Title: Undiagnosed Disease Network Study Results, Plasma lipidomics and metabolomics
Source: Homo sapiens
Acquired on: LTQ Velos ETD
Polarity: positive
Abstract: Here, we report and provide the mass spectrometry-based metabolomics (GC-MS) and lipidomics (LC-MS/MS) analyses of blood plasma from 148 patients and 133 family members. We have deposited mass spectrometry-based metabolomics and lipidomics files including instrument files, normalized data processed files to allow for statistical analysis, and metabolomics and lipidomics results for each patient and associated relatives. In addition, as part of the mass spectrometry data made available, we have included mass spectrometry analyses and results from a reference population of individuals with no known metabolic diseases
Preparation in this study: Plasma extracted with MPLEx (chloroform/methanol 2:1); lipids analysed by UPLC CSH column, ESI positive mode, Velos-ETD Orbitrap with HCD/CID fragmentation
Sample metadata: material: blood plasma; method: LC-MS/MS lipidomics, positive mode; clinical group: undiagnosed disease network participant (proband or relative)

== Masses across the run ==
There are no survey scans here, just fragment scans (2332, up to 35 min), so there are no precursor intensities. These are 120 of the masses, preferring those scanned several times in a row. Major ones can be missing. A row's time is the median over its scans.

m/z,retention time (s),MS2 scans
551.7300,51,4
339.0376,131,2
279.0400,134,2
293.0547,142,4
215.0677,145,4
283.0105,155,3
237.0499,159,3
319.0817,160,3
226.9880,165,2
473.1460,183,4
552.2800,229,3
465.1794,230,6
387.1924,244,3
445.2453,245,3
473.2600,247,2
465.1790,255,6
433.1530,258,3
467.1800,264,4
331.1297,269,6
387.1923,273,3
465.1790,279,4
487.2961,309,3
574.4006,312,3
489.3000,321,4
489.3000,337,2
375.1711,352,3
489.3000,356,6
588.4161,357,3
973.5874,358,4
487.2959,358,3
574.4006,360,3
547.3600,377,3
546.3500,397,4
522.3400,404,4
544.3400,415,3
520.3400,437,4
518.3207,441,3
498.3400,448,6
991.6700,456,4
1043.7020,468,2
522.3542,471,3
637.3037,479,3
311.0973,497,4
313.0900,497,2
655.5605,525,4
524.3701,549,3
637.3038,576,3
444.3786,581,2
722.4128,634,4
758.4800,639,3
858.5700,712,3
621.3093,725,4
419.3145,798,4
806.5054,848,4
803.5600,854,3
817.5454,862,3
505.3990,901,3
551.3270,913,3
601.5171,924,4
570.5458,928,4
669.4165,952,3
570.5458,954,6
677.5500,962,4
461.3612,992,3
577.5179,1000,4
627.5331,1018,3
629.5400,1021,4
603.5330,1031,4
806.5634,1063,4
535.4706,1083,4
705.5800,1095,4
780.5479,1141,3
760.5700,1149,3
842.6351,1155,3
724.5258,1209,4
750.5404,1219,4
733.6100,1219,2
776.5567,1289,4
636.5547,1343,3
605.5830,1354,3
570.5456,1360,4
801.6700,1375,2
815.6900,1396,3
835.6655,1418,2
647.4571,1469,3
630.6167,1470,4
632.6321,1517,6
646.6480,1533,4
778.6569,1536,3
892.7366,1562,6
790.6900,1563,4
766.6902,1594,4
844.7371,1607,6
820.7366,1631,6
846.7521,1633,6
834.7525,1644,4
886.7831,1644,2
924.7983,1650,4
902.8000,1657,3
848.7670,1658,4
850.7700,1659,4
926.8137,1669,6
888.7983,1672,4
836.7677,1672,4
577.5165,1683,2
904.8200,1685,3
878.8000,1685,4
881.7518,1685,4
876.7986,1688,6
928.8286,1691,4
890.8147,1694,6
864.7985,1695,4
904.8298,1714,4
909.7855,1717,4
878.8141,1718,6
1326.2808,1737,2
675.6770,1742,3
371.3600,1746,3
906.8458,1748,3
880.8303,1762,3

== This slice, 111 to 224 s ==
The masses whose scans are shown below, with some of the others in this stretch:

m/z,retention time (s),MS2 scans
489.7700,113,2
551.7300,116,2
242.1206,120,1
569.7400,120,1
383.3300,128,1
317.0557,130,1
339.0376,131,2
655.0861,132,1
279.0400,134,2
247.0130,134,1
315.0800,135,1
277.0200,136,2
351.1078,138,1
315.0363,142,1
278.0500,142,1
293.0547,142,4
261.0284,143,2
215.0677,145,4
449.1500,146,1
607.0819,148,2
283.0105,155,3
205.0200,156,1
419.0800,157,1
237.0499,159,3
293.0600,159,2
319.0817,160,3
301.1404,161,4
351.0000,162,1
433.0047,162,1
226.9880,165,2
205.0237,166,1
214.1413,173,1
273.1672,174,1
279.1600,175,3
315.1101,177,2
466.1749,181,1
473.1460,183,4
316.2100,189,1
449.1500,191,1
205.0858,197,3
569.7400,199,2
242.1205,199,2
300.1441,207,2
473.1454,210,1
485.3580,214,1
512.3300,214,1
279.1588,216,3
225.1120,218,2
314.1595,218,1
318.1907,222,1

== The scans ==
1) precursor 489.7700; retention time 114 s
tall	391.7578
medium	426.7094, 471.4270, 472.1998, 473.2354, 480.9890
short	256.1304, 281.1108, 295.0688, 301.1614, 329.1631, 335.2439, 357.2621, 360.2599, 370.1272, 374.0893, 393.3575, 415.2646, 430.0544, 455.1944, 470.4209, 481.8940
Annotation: Reads as inorganic or metal-containing ion. A better scan would help confirm this. (p = 0.78)

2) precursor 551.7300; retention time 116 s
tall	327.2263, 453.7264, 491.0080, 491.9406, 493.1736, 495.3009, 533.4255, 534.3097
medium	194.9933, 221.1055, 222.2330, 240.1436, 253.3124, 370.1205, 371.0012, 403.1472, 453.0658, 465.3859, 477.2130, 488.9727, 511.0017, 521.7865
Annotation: Reads as inorganic or metal-containing ion. A better scan would help confirm this. (p = 0.78)

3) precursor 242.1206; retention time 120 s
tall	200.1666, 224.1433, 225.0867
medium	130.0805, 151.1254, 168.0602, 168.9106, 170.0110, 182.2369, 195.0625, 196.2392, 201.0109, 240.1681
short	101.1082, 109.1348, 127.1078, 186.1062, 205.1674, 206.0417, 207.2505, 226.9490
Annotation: Ion formula probably C12H20NO2S+. A better scan would help confirm this. Much of the strong signal is not assigned to this ion.

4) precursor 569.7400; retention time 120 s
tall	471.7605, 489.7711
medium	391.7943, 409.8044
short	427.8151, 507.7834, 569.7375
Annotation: Reads as inorganic or metal-containing ion. (p = 0.80)

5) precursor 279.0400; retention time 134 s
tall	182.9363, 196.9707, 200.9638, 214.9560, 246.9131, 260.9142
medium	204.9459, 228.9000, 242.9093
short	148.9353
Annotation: Reads as inorganic or metal-containing ion. (p = 0.65)

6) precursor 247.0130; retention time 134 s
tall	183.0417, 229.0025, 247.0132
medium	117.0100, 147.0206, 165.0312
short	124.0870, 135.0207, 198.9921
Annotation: Likely formula C5H12O7P2 ([M+H]+, ion C5H13O7P2+).

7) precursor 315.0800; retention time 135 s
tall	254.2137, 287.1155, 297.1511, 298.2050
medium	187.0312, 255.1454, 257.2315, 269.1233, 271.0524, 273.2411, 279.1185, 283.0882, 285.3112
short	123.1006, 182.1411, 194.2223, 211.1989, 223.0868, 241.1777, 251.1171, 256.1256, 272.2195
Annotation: Ion formula probably C10H16N2NaO8+. Another ion of the same compound would help confirm this. Much of the strong signal is not assigned to this ion.

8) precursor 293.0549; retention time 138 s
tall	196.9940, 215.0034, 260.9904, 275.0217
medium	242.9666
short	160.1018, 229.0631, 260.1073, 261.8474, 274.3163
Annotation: Reads as inorganic or metal-containing ion. A better scan would help confirm this. (p = 0.78)

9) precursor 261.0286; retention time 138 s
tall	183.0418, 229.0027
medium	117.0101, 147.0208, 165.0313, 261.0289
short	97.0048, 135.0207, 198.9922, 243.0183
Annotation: Reads as metal adduct ion. (p = 0.72)

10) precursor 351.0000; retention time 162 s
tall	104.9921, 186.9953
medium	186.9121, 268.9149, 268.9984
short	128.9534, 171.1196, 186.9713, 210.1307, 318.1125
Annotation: Likely salt cluster ion: C8H12O8Na5+. (p = 0.88)

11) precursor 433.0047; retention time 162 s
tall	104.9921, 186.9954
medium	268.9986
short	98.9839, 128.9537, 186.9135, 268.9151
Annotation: Likely salt cluster ion: C10H15O10Na6+. (p = 0.87)

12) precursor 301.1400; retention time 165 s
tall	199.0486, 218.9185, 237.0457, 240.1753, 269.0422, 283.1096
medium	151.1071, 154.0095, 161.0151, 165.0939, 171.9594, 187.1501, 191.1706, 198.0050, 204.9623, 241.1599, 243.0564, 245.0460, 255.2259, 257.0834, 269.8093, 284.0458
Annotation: Ion formula probably C16H22NaO4+.

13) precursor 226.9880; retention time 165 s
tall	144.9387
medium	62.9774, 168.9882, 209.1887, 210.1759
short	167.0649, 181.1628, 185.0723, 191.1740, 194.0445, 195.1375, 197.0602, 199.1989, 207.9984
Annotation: Likely salt cluster ion: C4H7O5Na4+. A better scan would help confirm this. (p = 0.95)

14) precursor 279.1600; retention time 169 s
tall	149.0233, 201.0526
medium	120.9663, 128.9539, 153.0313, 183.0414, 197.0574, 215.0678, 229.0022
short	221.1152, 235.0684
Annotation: Ion formula probably C16H23O4+. (p = 0.63).
Peak assignments: 149.0233 C8H5O3+ (loss of C8H18O)

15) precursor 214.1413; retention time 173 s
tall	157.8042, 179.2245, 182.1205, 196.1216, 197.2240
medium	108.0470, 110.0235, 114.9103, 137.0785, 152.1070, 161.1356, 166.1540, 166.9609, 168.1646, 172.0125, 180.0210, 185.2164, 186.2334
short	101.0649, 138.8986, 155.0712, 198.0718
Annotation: Not annotated.

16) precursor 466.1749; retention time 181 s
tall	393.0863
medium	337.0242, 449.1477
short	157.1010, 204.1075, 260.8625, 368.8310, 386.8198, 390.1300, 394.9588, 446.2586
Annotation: Candidate ion formulas, none certain: C28H24N3O4+ 0.79. Assuming C28H24N3O4+: peaks explained: 449.1477 C28H21N2O4+, 393.0863 C24H13N2O4+.

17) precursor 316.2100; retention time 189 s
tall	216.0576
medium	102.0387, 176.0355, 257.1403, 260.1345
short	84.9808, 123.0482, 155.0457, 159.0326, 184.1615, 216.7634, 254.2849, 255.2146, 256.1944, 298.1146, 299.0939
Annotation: Ion formula probably C16H30NO5+. A better scan would help confirm this. Much of the strong signal is not assigned to this ion.

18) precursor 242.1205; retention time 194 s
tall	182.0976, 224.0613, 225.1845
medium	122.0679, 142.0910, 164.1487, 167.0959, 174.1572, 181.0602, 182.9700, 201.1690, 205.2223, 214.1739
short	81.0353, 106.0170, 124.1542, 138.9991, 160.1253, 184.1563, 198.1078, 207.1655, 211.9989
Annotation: Ion formula probably C12H20NO2S+. A better scan would help confirm this. Much of the strong signal is not assigned to this ion.

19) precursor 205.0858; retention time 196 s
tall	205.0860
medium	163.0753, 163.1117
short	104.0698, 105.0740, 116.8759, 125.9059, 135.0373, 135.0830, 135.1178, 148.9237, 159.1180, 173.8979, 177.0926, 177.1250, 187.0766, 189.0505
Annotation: Ion formula C12H13O3+; adduct and structure open. A better scan would help confirm this.

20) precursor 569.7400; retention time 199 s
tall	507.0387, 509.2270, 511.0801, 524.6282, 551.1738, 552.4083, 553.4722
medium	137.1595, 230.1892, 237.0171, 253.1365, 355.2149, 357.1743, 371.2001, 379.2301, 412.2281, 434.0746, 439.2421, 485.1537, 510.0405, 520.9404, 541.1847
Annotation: Reads as inorganic or metal-containing ion. A better scan would help confirm this. (p = 0.78)

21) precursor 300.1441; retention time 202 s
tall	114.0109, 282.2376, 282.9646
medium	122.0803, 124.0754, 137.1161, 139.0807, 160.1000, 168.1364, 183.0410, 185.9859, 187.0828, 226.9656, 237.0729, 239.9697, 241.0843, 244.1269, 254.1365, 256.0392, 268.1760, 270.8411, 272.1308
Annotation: Low-mass fragments fit 124.0754 C7H10NO+, 122.0803 C4H12NO3+.

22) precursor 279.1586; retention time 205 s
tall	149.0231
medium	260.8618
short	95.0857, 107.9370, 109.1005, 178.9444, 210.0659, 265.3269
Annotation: [M+H]+ of C16H22O4; a weak lead is Dibutyl phthalate, CCCCOC(=O)c1ccccc1C(=O)OCCCC or something close to it. (p = 0.52). Likely class: Benzene and substituted derivatives.
Peak assignments: 149.0231 C8H5O3+ (loss of C8H18O)

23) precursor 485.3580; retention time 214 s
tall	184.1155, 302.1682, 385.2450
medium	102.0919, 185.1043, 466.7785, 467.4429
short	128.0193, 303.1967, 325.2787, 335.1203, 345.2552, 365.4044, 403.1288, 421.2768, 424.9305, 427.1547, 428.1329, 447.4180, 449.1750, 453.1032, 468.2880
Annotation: Ion formula probably C26H49N2O6+. A better scan would help confirm this. Much of the strong signal is not assigned to this ion.

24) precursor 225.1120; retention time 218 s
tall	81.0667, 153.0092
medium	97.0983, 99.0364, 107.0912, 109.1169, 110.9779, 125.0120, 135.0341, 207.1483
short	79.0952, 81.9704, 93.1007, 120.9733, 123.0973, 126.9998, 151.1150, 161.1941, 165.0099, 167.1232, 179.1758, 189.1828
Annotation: Ion formula probably C12H17O4+. A better scan would help confirm this. Much of the strong signal is not assigned to this ion.

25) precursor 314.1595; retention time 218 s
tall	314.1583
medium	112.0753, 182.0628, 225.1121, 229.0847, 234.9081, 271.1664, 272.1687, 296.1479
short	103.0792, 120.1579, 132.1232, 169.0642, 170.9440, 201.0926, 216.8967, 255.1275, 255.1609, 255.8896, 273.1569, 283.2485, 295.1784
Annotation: Ion formula C15H24NO6+; adduct and structure open. A better scan would help confirm this.

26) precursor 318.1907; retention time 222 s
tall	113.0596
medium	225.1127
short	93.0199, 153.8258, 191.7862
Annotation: Likely formula C15H24O6 ([M+NH4]+, ion C15H28NO6+). A better scan would help confirm this. (p = 0.85).
Peak assignments: 113.0596 C6H9O2+ | 225.1127 C12H17O4+

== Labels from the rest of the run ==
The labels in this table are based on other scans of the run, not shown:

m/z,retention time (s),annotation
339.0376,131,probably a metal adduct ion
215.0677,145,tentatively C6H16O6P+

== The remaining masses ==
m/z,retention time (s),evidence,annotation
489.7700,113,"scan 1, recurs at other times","probably an inorganic or metal-containing ion (perhaps background, or a peak's tail)"
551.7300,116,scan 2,probably an inorganic or metal-containing ion
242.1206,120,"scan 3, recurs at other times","tentatively C12H20NO2S+ (the spectrum may be mixed) (perhaps background, or a peak's tail)"
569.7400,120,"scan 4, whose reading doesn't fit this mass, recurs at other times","unknown (perhaps background, or a peak's tail)"
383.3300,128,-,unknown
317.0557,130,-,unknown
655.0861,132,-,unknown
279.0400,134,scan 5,probably an inorganic or metal-containing ion
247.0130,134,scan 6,probably C5H12O7P2 [M+H]+
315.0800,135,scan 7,tentatively C10H16N2NaO8+ (the spectrum may be mixed)
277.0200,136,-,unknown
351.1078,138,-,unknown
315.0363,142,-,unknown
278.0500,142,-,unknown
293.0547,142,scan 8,probably an inorganic or metal-containing ion
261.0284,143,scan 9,probably a metal adduct ion
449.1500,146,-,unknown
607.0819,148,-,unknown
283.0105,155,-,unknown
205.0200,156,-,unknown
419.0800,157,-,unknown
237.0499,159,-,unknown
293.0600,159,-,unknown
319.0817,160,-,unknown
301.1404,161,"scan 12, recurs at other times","tentatively C16H22NaO4+ (perhaps background, or a peak's tail)"
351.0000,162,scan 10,probably a salt cluster ion
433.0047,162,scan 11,probably a salt cluster ion
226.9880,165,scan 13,probably a salt cluster ion
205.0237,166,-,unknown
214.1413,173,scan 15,unknown
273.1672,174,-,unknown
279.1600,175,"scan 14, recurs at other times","tentatively C16H23O4+ (perhaps background, or a peak's tail)"
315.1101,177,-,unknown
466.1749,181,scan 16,unknown
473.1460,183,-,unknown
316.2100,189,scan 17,tentatively C16H30NO5+ (the spectrum may be mixed)
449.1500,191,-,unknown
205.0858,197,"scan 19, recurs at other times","probably C12H13O3+ (perhaps background, or a peak's tail)"
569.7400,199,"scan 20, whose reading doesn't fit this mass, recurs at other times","unknown (perhaps background, or a peak's tail)"
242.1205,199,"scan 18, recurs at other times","tentatively C12H20NO2S+ (the spectrum may be mixed) (perhaps background, or a peak's tail)"
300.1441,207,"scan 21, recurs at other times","unknown (perhaps background, or a peak's tail)"
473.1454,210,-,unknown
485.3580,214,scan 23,tentatively C26H49N2O6+ (the spectrum may be mixed)
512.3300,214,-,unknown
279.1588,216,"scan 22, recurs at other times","tentatively Dibutyl phthalate or an isomer, C16H22O4 [M+H]+, usually a lab contaminant (perhaps background, or a peak's tail)"
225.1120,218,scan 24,tentatively C12H17O4+ (the spectrum may be mixed)
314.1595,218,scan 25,probably C15H24NO6+
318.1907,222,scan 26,probably C15H24O6 [M+NH4]+